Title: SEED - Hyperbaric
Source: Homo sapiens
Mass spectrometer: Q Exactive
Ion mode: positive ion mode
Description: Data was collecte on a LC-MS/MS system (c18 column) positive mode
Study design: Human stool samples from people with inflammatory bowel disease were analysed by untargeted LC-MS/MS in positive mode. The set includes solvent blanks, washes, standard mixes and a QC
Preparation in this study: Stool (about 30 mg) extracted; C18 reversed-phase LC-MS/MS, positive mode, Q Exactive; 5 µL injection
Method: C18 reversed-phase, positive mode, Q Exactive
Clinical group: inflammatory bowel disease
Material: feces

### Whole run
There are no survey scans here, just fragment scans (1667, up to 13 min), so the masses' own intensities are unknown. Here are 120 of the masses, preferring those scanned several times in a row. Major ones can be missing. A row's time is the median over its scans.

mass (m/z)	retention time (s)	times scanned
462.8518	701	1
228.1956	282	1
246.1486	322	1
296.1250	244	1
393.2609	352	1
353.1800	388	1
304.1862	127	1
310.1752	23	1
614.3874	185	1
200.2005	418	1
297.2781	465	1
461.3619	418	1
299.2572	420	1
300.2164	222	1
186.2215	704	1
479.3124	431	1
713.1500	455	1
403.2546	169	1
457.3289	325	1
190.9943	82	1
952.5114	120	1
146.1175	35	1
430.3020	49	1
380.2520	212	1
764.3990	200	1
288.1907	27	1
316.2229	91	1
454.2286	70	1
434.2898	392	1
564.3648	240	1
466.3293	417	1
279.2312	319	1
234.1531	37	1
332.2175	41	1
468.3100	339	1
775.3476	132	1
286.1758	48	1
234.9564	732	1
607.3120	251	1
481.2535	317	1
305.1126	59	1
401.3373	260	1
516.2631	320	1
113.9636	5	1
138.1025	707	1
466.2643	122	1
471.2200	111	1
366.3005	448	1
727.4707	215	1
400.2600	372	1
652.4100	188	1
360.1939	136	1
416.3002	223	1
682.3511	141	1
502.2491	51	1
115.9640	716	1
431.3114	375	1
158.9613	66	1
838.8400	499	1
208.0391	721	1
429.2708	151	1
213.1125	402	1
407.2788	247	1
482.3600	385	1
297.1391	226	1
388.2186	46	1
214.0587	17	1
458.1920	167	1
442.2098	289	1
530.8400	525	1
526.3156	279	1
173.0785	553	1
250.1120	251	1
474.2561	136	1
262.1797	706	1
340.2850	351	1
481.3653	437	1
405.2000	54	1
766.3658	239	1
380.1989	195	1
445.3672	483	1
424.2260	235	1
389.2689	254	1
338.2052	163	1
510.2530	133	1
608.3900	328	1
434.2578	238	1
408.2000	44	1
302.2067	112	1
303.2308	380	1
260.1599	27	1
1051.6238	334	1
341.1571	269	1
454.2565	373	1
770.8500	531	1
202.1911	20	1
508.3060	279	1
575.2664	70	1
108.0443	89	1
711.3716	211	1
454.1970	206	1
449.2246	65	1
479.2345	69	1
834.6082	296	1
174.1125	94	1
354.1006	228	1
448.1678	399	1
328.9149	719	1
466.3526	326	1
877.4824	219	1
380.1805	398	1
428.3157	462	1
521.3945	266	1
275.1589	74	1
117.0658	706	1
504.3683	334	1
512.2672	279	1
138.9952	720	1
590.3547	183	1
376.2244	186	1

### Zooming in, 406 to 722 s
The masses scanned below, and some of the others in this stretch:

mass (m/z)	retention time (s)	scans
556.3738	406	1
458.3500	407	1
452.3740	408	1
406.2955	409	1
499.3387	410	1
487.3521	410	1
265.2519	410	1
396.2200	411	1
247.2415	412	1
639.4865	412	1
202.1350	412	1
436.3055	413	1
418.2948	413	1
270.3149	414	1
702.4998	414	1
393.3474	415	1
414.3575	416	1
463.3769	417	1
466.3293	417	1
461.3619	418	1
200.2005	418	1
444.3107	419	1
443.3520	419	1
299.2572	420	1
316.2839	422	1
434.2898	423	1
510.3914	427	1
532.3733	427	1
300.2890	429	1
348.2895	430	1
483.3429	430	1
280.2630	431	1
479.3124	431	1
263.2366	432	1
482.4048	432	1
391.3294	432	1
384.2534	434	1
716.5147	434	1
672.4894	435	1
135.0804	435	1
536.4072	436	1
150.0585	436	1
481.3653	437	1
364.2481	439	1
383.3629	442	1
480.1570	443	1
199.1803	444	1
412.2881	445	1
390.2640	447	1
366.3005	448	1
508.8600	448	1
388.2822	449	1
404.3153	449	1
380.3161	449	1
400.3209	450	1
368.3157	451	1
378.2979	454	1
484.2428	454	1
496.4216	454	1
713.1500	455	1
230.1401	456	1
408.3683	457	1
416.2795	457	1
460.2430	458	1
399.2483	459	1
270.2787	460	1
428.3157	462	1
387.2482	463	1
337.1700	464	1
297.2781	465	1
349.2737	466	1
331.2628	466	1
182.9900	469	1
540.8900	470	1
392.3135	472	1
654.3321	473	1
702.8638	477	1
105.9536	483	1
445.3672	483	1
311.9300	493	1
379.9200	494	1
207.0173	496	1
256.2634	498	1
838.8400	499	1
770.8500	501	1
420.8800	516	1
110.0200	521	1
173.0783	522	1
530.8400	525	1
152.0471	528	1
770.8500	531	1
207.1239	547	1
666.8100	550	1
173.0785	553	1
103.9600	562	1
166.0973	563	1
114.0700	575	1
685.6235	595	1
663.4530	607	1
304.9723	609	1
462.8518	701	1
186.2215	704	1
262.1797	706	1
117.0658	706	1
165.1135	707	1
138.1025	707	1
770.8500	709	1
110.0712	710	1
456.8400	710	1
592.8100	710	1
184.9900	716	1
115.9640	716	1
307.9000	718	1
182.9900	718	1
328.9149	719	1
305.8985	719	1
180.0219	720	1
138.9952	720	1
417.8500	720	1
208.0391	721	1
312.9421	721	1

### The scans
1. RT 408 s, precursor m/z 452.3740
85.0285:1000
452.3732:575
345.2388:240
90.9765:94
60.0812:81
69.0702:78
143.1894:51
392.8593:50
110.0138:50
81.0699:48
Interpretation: Ion formula C27H50NO4+; adduct and structure open. Likely class: Fatty Acyls. A better scan would help confirm this.
Peak formulas, by exact mass:
  452.3732 C27H50NO4+ (precursor)
  85.0285 C4H5O2+
  81.0699 C6H9+
  69.0702 C5H9+
  60.0812 C3H10N+

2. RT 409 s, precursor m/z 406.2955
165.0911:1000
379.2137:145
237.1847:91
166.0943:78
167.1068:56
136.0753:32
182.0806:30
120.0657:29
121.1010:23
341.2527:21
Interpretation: C24H40NO4+; most likely C24H36O4 as [M+NH4]+. No structure assigned.
Peak formulas, by exact mass:
  237.1847 C15H25O2+
  167.1068 C10H15O2+
  165.0911 C10H13O2+

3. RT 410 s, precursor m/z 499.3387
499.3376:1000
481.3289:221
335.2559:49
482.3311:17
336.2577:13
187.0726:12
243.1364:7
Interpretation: C29H48NaO5+; most likely C29H48O5 as [M+Na]+. No structure assigned. Likely class: Prenol lipids.
Peak formulas, by exact mass:
  499.3376 C29H48NaO5+ (precursor)
  481.3289 C29H46NaO4+
  335.2559 C19H36NaO3+
  187.0726 C10H12NaO2+
Chance of each structure for C29H48O5 [M+Na]+:
  21% CC1=C(C)C(=O)C(CCC(C)(O)CCCC(C)CCCC(C)CCCC(C)C(=O)O)=C(C)C1=O
  9% Cc1c(C)c2c(c(C)c1O)CCC(C)(CCCC(C)CCCC(C)(O)CCCC(C)C(=O)O)O2 (in silico)
  70% something else

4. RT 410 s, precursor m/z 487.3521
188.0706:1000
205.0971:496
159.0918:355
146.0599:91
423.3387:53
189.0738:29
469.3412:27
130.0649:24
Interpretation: C29H47N2O4+; most likely C29H46N2O4 as [M+H]+. No structure assigned. Likely class: Carboxylic acids and derivatives.
Peak formulas, by exact mass:
  423.3387 C28H43N2O+
  205.0971 C11H13N2O2+
  188.0706 C11H10NO2+
  159.0918 C10H11N2+
  146.0599 C9H8NO+
Chance of each structure for C29H46N2O4 [M+H]+:
  9% CCCCCCC(O)CCCCCCCCCCC(=O)NC(Cc1c[nH]c2ccccc12)C(=O)O (in silico)
  6% CCCCCCCCCC(O)CCCCCCCC(=O)NC(Cc1c[nH]c2ccccc12)C(=O)O (in silico)
  5% CCCCCCCC(O)CCCCCCCCCC(=O)NC(Cc1c[nH]c2ccccc12)C(=O)O (in silico)
  80% something else

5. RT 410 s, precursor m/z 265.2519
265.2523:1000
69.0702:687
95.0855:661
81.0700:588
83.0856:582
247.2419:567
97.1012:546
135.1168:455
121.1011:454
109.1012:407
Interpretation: Ion formula C18H33O+; adduct and structure open. Likely class: Fatty Acyls.
Peak formulas, by exact mass:
  265.2523 C18H33O+ (precursor)
  247.2419 C18H31+
  135.1168 C10H15+
  121.1011 C9H13+
  109.1012 C8H13+
  97.1012 C7H13+
  95.0855 C7H11+
  83.0856 C6H11+
  81.0700 C6H9+
  69.0702 C5H9+

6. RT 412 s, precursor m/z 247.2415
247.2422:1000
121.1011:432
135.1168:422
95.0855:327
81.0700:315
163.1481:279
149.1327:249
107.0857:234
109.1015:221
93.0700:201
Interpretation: Ion formula C18H31+; adduct and structure open.
Peak formulas, by exact mass:
  247.2422 C18H31+ (precursor)
  163.1481 C12H19+
  149.1327 C11H17+
  135.1168 C10H15+
  121.1011 C9H13+
  109.1015 C8H13+
  107.0857 C8H11+
  95.0855 C7H11+
  93.0700 C7H9+
  81.0700 C6H9+

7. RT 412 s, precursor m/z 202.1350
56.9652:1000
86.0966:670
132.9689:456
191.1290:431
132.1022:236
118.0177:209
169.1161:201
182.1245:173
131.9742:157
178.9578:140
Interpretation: Low-mass fragments fit 86.0966 C5H12N+. No confident formula. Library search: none.

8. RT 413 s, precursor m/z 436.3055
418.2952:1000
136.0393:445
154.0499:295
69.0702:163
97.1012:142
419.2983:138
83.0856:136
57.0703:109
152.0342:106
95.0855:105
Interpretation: Ion formula C25H42NO5+; adduct and structure open. Likely class: Benzene and substituted derivatives.
Peak formulas, by exact mass:
  418.2952 C25H40NO4+
  154.0499 C7H8NO3+
  152.0342 C7H6NO3+
  136.0393 C7H6NO2+
  97.1012 C7H13+
  95.0855 C7H11+
  83.0856 C6H11+
  69.0702 C5H9+
  57.0703 C4H9+

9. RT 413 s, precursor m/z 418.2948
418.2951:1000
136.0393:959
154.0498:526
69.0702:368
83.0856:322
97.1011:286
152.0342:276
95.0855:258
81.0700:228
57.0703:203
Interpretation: Ion formula C25H40NO4+; adduct and structure open. Likely class: Benzene and substituted derivatives.
Peak formulas, by exact mass:
  418.2951 C25H40NO4+ (precursor)
  154.0498 C7H8NO3+
  152.0342 C7H6NO3+
  136.0393 C7H6NO2+
  97.1011 C7H13+
  95.0855 C7H11+
  83.0856 C6H11+
  81.0700 C6H9+
  69.0702 C5H9+
  57.0703 C4H9+

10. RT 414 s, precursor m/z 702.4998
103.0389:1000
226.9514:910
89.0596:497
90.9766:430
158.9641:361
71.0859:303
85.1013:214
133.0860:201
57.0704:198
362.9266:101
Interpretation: C34H72NO13+; most likely C34H68O13 as [M+NH4]+. No structure assigned.
Peak formulas, by exact mass:
  133.0860 C6H13O3+
  103.0389 C4H7O3+
  89.0596 C4H9O2+
  85.1013 C6H13+
  71.0859 C5H11+
  57.0704 C4H9+
Chance of each structure for C34H68O13 [M+NH4]+:
  53% CCCCCCCCCCCCOCCOCCOCCOCCOCCOCCOCCOCCOCCOCCOCC(=O)O
  47% something else

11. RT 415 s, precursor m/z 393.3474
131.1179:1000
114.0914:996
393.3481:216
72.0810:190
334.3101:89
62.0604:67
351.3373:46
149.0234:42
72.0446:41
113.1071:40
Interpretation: C24H45N2O2+; most likely C24H44N2O2 as [M+H]+. No structure assigned.
Peak formulas, by exact mass:
  393.3481 C24H45N2O2+ (precursor)
  351.3373 C22H43N2O+
  334.3101 C22H40NO+
  131.1179 C6H15N2O+
  114.0914 C6H12NO+
  113.1071 C6H13N2+
  72.0810 C4H10N+
  72.0446 C3H6NO+
  62.0604 C2H8NO+

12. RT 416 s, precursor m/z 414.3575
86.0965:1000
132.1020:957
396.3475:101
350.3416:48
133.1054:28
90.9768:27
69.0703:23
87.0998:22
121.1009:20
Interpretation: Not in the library, but it fragments like 3-hydroxyhexadecanoyl leucine (CCCCCCCCCCCCCC(O)CC(=O)NC(CC(C)C)C(=O)O) offset by +28.0313 = +C2H4. (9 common, 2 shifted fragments) So [M+H]+ of C24H47NO4. Most simply C2H4 more (chain two carbons longer, or two methyls), position undetermined.
Peak formulas, by exact mass:
  396.3475 C24H46NO3+
  350.3416 C23H44NO+
  132.1020 C6H14NO2+
  121.1009 C9H13+
  86.0965 C5H12N+
  69.0703 C5H9+

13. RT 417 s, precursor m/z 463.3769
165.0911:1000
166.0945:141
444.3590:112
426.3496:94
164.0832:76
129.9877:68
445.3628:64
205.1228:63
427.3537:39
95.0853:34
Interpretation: C29H51O4+; most likely C29H50O4 as [M+H]+. No structure assigned. Likely class: Prenol lipids.
Peak formulas, by exact mass:
  444.3590 C29H48O3+•
  205.1228 C13H17O2+
  165.0911 C10H13O2+

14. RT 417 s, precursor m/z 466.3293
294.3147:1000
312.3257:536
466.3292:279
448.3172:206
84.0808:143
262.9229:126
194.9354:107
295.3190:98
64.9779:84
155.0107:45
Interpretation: C23H49NO6P+; most likely C23H48NO6P as [M+H]+. No structure assigned. Likely class: Glycerophospholipids.
Peak formulas, by exact mass:
  466.3292 C23H49NO6P+ (precursor)
  448.3172 C23H47NO5P+
  312.3257 C20H42NO+
  294.3147 C20H40N+
  155.0107 C3H8O5P+
  84.0808 C5H10N+
Chance of each structure for C23H48NO6P [M+H]+:
  9% CCCCCCCCC=CCCCCCCCCNCCOP(=O)(O)OCC(O)CO (in silico)
  91% something else

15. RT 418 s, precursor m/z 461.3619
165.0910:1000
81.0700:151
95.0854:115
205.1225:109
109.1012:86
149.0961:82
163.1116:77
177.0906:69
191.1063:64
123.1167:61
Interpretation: Ion formula C29H49O4+; adduct and structure open. Likely class: Prenol lipids.
Peak formulas, by exact mass:
  205.1225 C13H17O2+
  191.1063 C12H15O2+
  177.0906 C11H13O2+
  165.0910 C10H13O2+
  163.1116 C11H15O+
  149.0961 C10H13O+
  123.1167 C9H15+
  109.1012 C8H13+
  95.0854 C7H11+
  81.0700 C6H9+

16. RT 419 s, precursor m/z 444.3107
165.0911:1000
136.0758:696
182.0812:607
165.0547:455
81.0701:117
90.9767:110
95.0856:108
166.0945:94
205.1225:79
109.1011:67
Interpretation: FA 18:2 amide of tyrosine, C27H41NO4, [M+H]+ (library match). (N-acyl amide).
Peak formulas, by exact mass:
  205.1225 C13H17O2+
  182.0812 C9H12NO3+
  165.0911 C10H13O2+
  165.0547 C9H9O3+
  136.0758 C8H10NO+
  109.1011 C8H13+
  95.0856 C7H11+
  81.0701 C6H9+

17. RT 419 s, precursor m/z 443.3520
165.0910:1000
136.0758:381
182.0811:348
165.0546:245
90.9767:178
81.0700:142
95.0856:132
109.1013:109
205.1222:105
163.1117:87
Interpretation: Ion formula C29H47O3+; adduct and structure open. Likely class: Prenol lipids.
Peak formulas, by exact mass:
  205.1222 C13H17O2+
  165.0910 C10H13O2+
  165.0546 C9H9O3+
  163.1117 C11H15O+
  109.1013 C8H13+
  95.0856 C7H11+
  81.0700 C6H9+
Chance of each structure:
  17% 13'-carboxy-alpha-tocopherol, Cc1c(C)c2c(c(C)c1O)CCC(C)(CCCC(C)CCCC(C)CCCC(C)C(=O)O)O2 as [M+H-H2O]+
  6% CC(C)=CCCC(C)=CCCC(C)=CCCC(C)(O)CCc1c(C)c(O)c(C)c(C)c1O as [M+H]+
  4% CC(C=O)=CCCC(C)CCCC(C)CCCC1(C)CCc2c(C)c(O)c(C)c(C)c2O1 as [M+H]+ (in silico)
  73% something else

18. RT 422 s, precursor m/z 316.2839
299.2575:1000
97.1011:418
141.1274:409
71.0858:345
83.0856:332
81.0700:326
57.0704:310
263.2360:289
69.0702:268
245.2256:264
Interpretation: Ion formula C18H38NO3+; adduct and structure open. Likely class: Fatty Acyls.
Peak formulas, by exact mass:
  299.2575 C18H35O3+
  263.2360 C18H31O+
  245.2256 C18H29+
  141.1274 C9H17O+
  97.1011 C7H13+
  83.0856 C6H11+
  81.0700 C6H9+
  71.0858 C5H11+
  69.0702 C5H9+
  57.0704 C4H9+

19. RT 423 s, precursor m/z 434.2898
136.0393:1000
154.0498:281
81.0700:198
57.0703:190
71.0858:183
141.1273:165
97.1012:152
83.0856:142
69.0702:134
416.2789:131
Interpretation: Ion formula C25H40NO5+; adduct and structure open. Likely class: Benzene and substituted derivatives.
Peak formulas, by exact mass:
  416.2789 C25H38NO4+
  154.0498 C7H8NO3+
  141.1273 C9H17O+
  136.0393 C7H6NO2+
  97.1012 C7H13+
  83.0856 C6H11+
  81.0700 C6H9+
  71.0858 C5H11+
  69.0702 C5H9+
  57.0703 C4H9+

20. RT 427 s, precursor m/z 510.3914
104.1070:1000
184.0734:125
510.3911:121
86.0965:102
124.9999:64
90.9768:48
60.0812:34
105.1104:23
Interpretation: Lipid LPC O-18:0 (C26H56NO6P, [M+H]+), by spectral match. Class: ether lysophosphatidylcholine.
Peak formulas, by exact mass:
  510.3911 C26H57NO6P+ (precursor)
  184.0734 C5H15NO4P+
  124.9999 C2H6O4P+
  104.1070 C5H14NO+
  86.0965 C5H12N+
  60.0812 C3H10N+

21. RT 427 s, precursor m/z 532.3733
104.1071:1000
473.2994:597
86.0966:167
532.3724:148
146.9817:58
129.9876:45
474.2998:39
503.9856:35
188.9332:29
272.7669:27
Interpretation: Comes out with scan 20, and together they fit one molecule, C26H56NO6P, as [M+H]+ there and [M+Na]+ here. Lipid LPC O-18:0 (C26H56NO6P, [M+Na]+), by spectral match. (ether lysophosphatidylcholine).
Peak formulas, by exact mass:
  532.3724 C26H56NNaO6P+ (precursor)
  473.2994 C23H47NaO6P+
  146.9817 C2H5NaO4P+
  104.1071 C5H14NO+
  86.0966 C5H12N+

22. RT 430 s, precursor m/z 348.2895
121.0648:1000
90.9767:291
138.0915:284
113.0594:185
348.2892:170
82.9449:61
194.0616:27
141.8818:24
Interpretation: Ion formula C22H38NO2+; adduct and structure open. Likely class: Phenols.
Peak formulas, by exact mass:
  348.2892 C22H38NO2+ (precursor)
  138.0915 C8H12NO+
  121.0648 C8H9O+
  113.0594 C6H9O2+

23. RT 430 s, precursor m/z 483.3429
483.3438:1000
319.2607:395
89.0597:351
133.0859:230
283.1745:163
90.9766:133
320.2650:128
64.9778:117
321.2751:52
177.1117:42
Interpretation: Low-mass fragments fit 133.0859 C6H13O3+, 89.0597 C4H9O2+. No confident formula. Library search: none.

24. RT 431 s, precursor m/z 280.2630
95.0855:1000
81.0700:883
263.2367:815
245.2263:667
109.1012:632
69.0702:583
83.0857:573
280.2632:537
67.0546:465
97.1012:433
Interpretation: Tentatively the lipid FA 18:2 amide (C18H33NO, [M+H]+).
Peak formulas, by exact mass:
  280.2632 C18H34NO+ (precursor)
  263.2367 C18H31O+
  245.2263 C18H29+
  109.1012 C8H13+
  97.1012 C7H13+
  95.0855 C7H11+
  83.0857 C6H11+
  81.0700 C6H9+
  69.0702 C5H9+
  67.0546 C5H7+

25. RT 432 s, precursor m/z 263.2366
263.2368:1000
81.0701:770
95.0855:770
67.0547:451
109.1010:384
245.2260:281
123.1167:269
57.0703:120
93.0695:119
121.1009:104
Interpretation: Appears at about the same time as scan 24, and the two masses fit one molecule, C18H33NO, as [M+H]+ there and [M+H-NH3]+ here. So this ion is probably C18H31O+.
Peak formulas, by exact mass:
  263.2368 C18H31O+ (precursor)
  245.2260 C18H29+
  123.1167 C9H15+
  121.1009 C9H13+
  109.1010 C8H13+
  95.0855 C7H11+
  93.0695 C7H9+
  81.0701 C6H9+
  67.0547 C5H7+
  57.0703 C4H9+

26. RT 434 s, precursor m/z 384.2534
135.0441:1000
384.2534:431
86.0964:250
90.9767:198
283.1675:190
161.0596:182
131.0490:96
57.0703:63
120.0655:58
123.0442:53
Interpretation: Tentative: guineensine (C24H33NO3, [M+H]+), CC(C)CNC(=O)C=CC=CCCCCCCC=Cc1ccc2c(c1)OCO2, or a close isomer. Chain, branch and double-bond positions are not determined. Belongs to Organoheterocyclic compounds / Benzodioxoles.
Peak formulas, by exact mass:
  384.2534 C24H34NO3+ (precursor)
  161.0596 C10H9O2+
  135.0441 C8H7O2+
  131.0490 C9H7O+
  123.0442 C7H7O2+
  86.0964 C5H12N+
  57.0703 C4H9+

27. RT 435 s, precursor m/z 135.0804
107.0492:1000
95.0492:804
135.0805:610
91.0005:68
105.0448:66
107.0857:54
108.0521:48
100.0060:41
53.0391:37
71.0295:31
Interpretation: Ion formula C9H11O+; adduct and structure open. Likely class: Phenol ethers.
Peak formulas, by exact mass:
  135.0805 C9H11O+ (precursor)
  107.0857 C8H11+
  107.0492 C7H7O+
  95.0492 C6H7O+

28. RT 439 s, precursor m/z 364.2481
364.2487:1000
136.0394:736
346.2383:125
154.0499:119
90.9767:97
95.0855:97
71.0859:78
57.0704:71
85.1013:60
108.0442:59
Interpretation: Ion formula C21H34NO4+; adduct and structure open. Likely class: Benzene and substituted derivatives.
Peak formulas, by exact mass:
  364.2487 C21H34NO4+ (precursor)
  346.2383 C21H32NO3+
  154.0499 C7H8NO3+
  136.0394 C7H6NO2+
  108.0442 C6H6NO+
  95.0855 C7H11+
  85.1013 C6H13+
  71.0859 C5H11+
  57.0704 C4H9+

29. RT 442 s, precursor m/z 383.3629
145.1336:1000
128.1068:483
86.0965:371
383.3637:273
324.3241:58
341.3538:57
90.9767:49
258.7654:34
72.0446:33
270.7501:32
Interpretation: C23H47N2O2+; most likely C23H46N2O2 as [M+H]+. No structure assigned.
Peak formulas, by exact mass:
  383.3637 C23H47N2O2+ (precursor)
  341.3538 C21H45N2O+
  145.1336 C7H17N2O+
  128.1068 C7H14NO+
  86.0965 C5H12N+
Chance of each structure for C23H46N2O2 [M+H]+:
  19% CCCCCCCCCCCCCCCC(=O)NCCCCCNC(C)=O (in silico)
  81% something else

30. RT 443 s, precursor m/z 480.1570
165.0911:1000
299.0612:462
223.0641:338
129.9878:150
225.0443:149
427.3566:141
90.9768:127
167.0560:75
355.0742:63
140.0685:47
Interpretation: Reads as metal adduct ion.

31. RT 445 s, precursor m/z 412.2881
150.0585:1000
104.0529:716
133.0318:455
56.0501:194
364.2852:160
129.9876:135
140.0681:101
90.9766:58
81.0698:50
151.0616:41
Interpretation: C23H42NO3S+; most likely C23H41NO3S as [M+H]+. No structure assigned. Likely class: Carboxylic acids and derivatives.
Peak formulas, by exact mass:
  364.2852 C22H38NO3+
  150.0585 C5H12NO2S+
  133.0318 C5H9O2S+
  104.0529 C4H10NS+
  81.0698 C6H9+
  56.0501 C3H6N+

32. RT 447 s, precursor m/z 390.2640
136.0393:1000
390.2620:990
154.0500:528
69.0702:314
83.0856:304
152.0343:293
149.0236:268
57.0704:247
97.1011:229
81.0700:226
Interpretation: C23H36NO4+; most likely C23H35NO4 as [M+H]+. No structure assigned. Likely class: Benzene and substituted derivatives.
Peak formulas, by exact mass:
  390.2620 C23H36NO4+ (precursor)
  154.0500 C7H8NO3+
  152.0343 C7H6NO3+
  149.0236 C8H5O3+
  136.0393 C7H6NO2+
  97.1011 C7H13+
  83.0856 C6H11+
  81.0700 C6H9+
  69.0702 C5H9+
  57.0704 C4H9+

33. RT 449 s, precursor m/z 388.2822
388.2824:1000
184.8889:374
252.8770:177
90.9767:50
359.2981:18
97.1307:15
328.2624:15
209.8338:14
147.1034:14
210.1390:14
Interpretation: Ion formula C22H39NNaO3+; adduct and structure open. This ion alone may not settle the call.

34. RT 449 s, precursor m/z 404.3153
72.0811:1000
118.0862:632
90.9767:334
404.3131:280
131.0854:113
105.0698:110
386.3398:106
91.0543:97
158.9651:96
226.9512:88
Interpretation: C25H42NO3+; most likely C25H41NO3 as [M+H]+. No structure assigned. Likely class: Carboxylic acids and derivatives.
Peak formulas, by exact mass:
  404.3131 C25H42NO3+ (precursor)
  131.0854 C10H11+
  118.0862 C5H12NO2+
  105.0698 C8H9+
  91.0543 C7H7+
  72.0811 C4H10N+

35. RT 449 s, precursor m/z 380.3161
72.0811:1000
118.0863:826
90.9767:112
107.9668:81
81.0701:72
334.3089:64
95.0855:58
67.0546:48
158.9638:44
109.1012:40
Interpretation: C23H42NO3+; most likely C23H41NO3 as [M+H]+. No structure assigned. Likely class: Carboxylic acids and derivatives.
Peak formulas, by exact mass:
  118.0863 C5H12NO2+
  109.1012 C8H13+
  95.0855 C7H11+
  81.0701 C6H9+
  72.0811 C4H10N+
  67.0546 C5H7+

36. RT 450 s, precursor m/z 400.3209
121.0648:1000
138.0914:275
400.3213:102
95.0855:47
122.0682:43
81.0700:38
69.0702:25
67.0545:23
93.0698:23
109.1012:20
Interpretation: [M+H]+ of FA 18:2 amide of tyramine, C26H41NO2; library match, given at the level the spectrum supports. Could also be *NCc1cccc(OC)c1 with * = one 18:2 acyl chain. Class: N-acyl amide.
Peak formulas, by exact mass:
  400.3213 C26H42NO2+ (precursor)
  138.0914 C8H12NO+
  121.0648 C8H9O+
  109.1012 C8H13+
  95.0855 C7H11+
  93.0698 C7H9+
  81.0700 C6H9+

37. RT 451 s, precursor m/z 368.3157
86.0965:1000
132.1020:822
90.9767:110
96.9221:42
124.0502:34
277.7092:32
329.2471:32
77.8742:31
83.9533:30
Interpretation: Probably FA 16:1 amide of leucine, C22H41NO3, as [M+H]+.
Peak formulas, by exact mass:
  132.1020 C6H14NO2+
  86.0965 C5H12N+

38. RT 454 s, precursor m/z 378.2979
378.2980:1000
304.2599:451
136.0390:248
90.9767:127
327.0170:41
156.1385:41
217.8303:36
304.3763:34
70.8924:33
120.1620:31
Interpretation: Low-mass fragments fit 156.1385 C9H18NO+. No confident formula. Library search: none.

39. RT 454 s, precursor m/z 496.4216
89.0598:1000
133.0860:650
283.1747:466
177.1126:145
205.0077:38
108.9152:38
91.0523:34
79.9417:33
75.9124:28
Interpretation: C26H58NO7+; most likely C26H54O7 as [M+NH4]+. No structure assigned. Likely class: Organooxygen compounds.
Peak formulas, by exact mass:
  283.1747 C12H27O7+

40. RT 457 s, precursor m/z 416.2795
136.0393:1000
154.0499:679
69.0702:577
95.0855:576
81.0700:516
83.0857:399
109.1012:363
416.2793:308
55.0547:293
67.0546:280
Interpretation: C25H38NO4+; most likely C25H37NO4 as [M+H]+. No structure assigned. Likely class: Benzene and substituted derivatives.
Peak formulas, by exact mass:
  416.2793 C25H38NO4+ (precursor)
  154.0499 C7H8NO3+
  136.0393 C7H6NO2+
  109.1012 C8H13+
  95.0855 C7H11+
  83.0857 C6H11+
  81.0700 C6H9+
  69.0702 C5H9+
  67.0546 C5H7+
  55.0547 C4H7+

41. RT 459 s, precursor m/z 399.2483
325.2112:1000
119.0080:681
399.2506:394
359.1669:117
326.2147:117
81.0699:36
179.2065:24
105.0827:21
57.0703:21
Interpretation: No confident formula. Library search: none.

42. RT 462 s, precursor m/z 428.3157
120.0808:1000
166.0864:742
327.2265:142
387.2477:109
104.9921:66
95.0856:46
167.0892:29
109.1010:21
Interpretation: C27H41NO3, seen as [M+H]+: FA 18:2 amide of phenylalanine. Double-bond position and branching are not determined. (N-acyl amide).
Peak formulas, by exact mass:
  166.0864 C9H12NO2+
  120.0808 C8H10N+
  109.1010 C8H13+
  95.0856 C7H11+

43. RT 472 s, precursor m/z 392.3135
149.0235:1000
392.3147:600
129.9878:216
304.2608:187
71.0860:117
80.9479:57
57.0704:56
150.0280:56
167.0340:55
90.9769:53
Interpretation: Best ion formula, uncertain: C22H43NNaO3+. This ion alone may not settle the call.

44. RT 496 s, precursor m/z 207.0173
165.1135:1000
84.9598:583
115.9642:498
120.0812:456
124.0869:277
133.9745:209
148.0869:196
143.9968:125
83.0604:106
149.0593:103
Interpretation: Low-mass fragments fit 83.0604 C4H7N2+. No confident formula. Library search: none.

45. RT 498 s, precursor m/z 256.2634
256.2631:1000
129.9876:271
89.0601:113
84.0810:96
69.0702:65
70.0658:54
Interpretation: Ion formula C16H34NO+; adduct and structure open.

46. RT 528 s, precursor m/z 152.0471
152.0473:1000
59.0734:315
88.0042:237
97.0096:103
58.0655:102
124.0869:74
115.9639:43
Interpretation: Ion formula C6H11KNO+; adduct and structure open. This ion alone may not settle the call.

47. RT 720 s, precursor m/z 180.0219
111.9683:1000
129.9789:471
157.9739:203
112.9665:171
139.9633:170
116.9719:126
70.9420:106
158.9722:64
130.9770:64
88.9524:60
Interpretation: Reads as inorganic or metal-containing ion.

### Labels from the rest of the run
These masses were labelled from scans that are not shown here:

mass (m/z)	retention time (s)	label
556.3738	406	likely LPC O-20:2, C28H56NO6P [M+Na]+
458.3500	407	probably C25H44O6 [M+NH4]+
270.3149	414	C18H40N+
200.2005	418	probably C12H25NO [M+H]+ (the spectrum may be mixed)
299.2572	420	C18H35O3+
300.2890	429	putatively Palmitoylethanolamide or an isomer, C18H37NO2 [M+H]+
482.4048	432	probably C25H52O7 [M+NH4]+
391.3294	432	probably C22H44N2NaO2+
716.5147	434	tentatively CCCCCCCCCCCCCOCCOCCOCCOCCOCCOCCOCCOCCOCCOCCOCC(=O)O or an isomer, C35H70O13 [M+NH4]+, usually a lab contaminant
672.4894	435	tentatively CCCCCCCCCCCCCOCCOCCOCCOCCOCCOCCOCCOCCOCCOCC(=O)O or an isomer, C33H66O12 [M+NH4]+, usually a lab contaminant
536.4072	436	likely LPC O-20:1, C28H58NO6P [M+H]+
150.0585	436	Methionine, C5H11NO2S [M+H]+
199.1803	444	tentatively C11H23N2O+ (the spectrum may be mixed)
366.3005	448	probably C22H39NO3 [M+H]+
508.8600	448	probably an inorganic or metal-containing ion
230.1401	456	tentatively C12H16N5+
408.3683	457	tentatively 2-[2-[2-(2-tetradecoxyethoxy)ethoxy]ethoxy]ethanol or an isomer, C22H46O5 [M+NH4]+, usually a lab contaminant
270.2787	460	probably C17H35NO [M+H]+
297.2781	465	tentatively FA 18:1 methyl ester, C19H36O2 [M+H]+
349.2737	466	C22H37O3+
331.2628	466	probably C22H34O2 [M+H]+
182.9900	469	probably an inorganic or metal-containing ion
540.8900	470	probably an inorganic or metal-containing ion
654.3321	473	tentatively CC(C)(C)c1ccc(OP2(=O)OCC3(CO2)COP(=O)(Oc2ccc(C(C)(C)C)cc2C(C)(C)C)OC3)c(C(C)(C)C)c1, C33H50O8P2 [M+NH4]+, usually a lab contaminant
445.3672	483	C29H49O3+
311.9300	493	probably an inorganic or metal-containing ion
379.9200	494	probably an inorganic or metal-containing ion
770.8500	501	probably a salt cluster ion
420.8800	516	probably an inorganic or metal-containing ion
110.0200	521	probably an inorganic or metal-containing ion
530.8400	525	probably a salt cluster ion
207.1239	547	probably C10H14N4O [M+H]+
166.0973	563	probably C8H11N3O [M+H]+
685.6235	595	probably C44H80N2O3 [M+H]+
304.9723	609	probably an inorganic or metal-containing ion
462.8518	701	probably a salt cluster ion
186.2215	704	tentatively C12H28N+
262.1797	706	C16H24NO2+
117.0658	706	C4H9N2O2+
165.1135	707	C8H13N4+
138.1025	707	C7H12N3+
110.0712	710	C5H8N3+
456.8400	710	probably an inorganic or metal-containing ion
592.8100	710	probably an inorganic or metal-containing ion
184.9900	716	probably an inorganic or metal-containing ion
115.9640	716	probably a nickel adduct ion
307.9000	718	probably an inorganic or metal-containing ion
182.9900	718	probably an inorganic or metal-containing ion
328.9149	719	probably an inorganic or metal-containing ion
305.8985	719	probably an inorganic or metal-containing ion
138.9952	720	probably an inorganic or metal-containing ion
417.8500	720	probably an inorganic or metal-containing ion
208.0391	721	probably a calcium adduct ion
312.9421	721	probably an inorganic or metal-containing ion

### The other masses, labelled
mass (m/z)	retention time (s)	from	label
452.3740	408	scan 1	probably C27H50NO4+
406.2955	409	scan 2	probably C24H36O4 [M+NH4]+
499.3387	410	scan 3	probably C29H48O5 [M+Na]+
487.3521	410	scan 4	probably C29H46N2O4 [M+H]+
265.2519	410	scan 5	C18H33O+
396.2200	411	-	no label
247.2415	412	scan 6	C18H31+
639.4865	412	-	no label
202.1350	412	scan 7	no label
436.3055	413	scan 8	C25H42NO5+
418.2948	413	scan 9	C25H40NO4+
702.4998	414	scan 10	probably C34H68O13 [M+NH4]+
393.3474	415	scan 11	probably C24H44N2O2 [M+H]+
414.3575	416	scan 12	probably C24H47NO4 [M+H]+
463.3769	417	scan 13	probably C29H50O4 [M+H]+
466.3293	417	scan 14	probably C23H48NO6P [M+H]+
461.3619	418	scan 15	C29H49O4+
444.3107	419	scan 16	putatively FA 18:2 amide of tyrosine, C27H41NO4 [M+H]+
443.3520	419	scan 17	C29H47O3+
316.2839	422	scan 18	C18H38NO3+
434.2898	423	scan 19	C25H40NO5+
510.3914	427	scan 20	putatively LPC O-18:0, C26H56NO6P [M+H]+
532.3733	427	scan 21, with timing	probably [M+Na]+ of the molecule that gives 510.3914 (putatively LPC O-18:0)
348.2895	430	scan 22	C22H38NO2+
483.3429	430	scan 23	no label
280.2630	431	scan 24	tentatively FA 18:2 amide, C18H33NO [M+H]+
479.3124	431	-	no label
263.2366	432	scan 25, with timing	probably [M+H-NH3]+ of the molecule that gives 280.2630 (tentatively FA 18:2 amide)
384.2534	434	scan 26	tentatively guineensine or an isomer, C24H33NO3 [M+H]+
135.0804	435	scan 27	C9H11O+
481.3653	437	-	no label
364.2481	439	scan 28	C21H34NO4+
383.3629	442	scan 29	probably C23H46N2O2 [M+H]+
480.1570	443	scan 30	probably a metal adduct ion
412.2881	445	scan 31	probably C23H41NO3S [M+H]+
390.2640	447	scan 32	probably C23H35NO4 [M+H]+
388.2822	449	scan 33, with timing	probably [M+Na]+ of the molecule that gives 366.3005 (C22H39NO3)
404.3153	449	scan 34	probably C25H41NO3 [M+H]+
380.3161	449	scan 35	probably C23H41NO3 [M+H]+
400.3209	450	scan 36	putatively FA 18:2 amide of tyramine or an isomer, C26H41NO2 [M+H]+
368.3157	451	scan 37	likely FA 16:1 amide of leucine, C22H41NO3 [M+H]+
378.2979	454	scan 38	no label
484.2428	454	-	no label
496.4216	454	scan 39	probably C26H54O7 [M+NH4]+
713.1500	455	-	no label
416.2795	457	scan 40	probably C25H37NO4 [M+H]+
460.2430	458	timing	probably [M+2Na-H]+ of the molecule that gives 416.2795 (C25H37NO4)
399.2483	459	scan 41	no label
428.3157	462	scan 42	putatively FA 18:2 amide of phenylalanine, C27H41NO3 [M+H]+
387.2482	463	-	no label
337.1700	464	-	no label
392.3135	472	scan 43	tentatively C22H43NNaO3+
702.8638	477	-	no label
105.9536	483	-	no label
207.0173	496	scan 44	no label
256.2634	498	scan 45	probably C16H34NO+
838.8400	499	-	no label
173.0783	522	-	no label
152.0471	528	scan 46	probably C6H11KNO+
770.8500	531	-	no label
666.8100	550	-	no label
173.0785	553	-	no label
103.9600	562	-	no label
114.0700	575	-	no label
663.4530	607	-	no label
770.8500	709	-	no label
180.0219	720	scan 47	probably an inorganic or metal-containing ion

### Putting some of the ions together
- At 427 s, 2 masses probably come from one molecule, putatively LPC O-18:0 (C26H56NO6P): 510.3914 [M+H]+ and 532.3733 [M+Na]+.
- At 431 s, 2 masses probably come from one molecule, tentatively FA 18:2 amide (C18H33NO): 280.2630 [M+H]+ and 263.2366 [M+H-NH3]+.
- At 448 s, 2 masses probably come from one molecule, C22H39NO3: 366.3005 [M+H]+ and 388.2822 [M+Na]+.
- At 457 s, 2 masses probably come from one molecule, C25H37NO4: 416.2795 [M+H]+ and 460.2430 [M+2Na-H]+.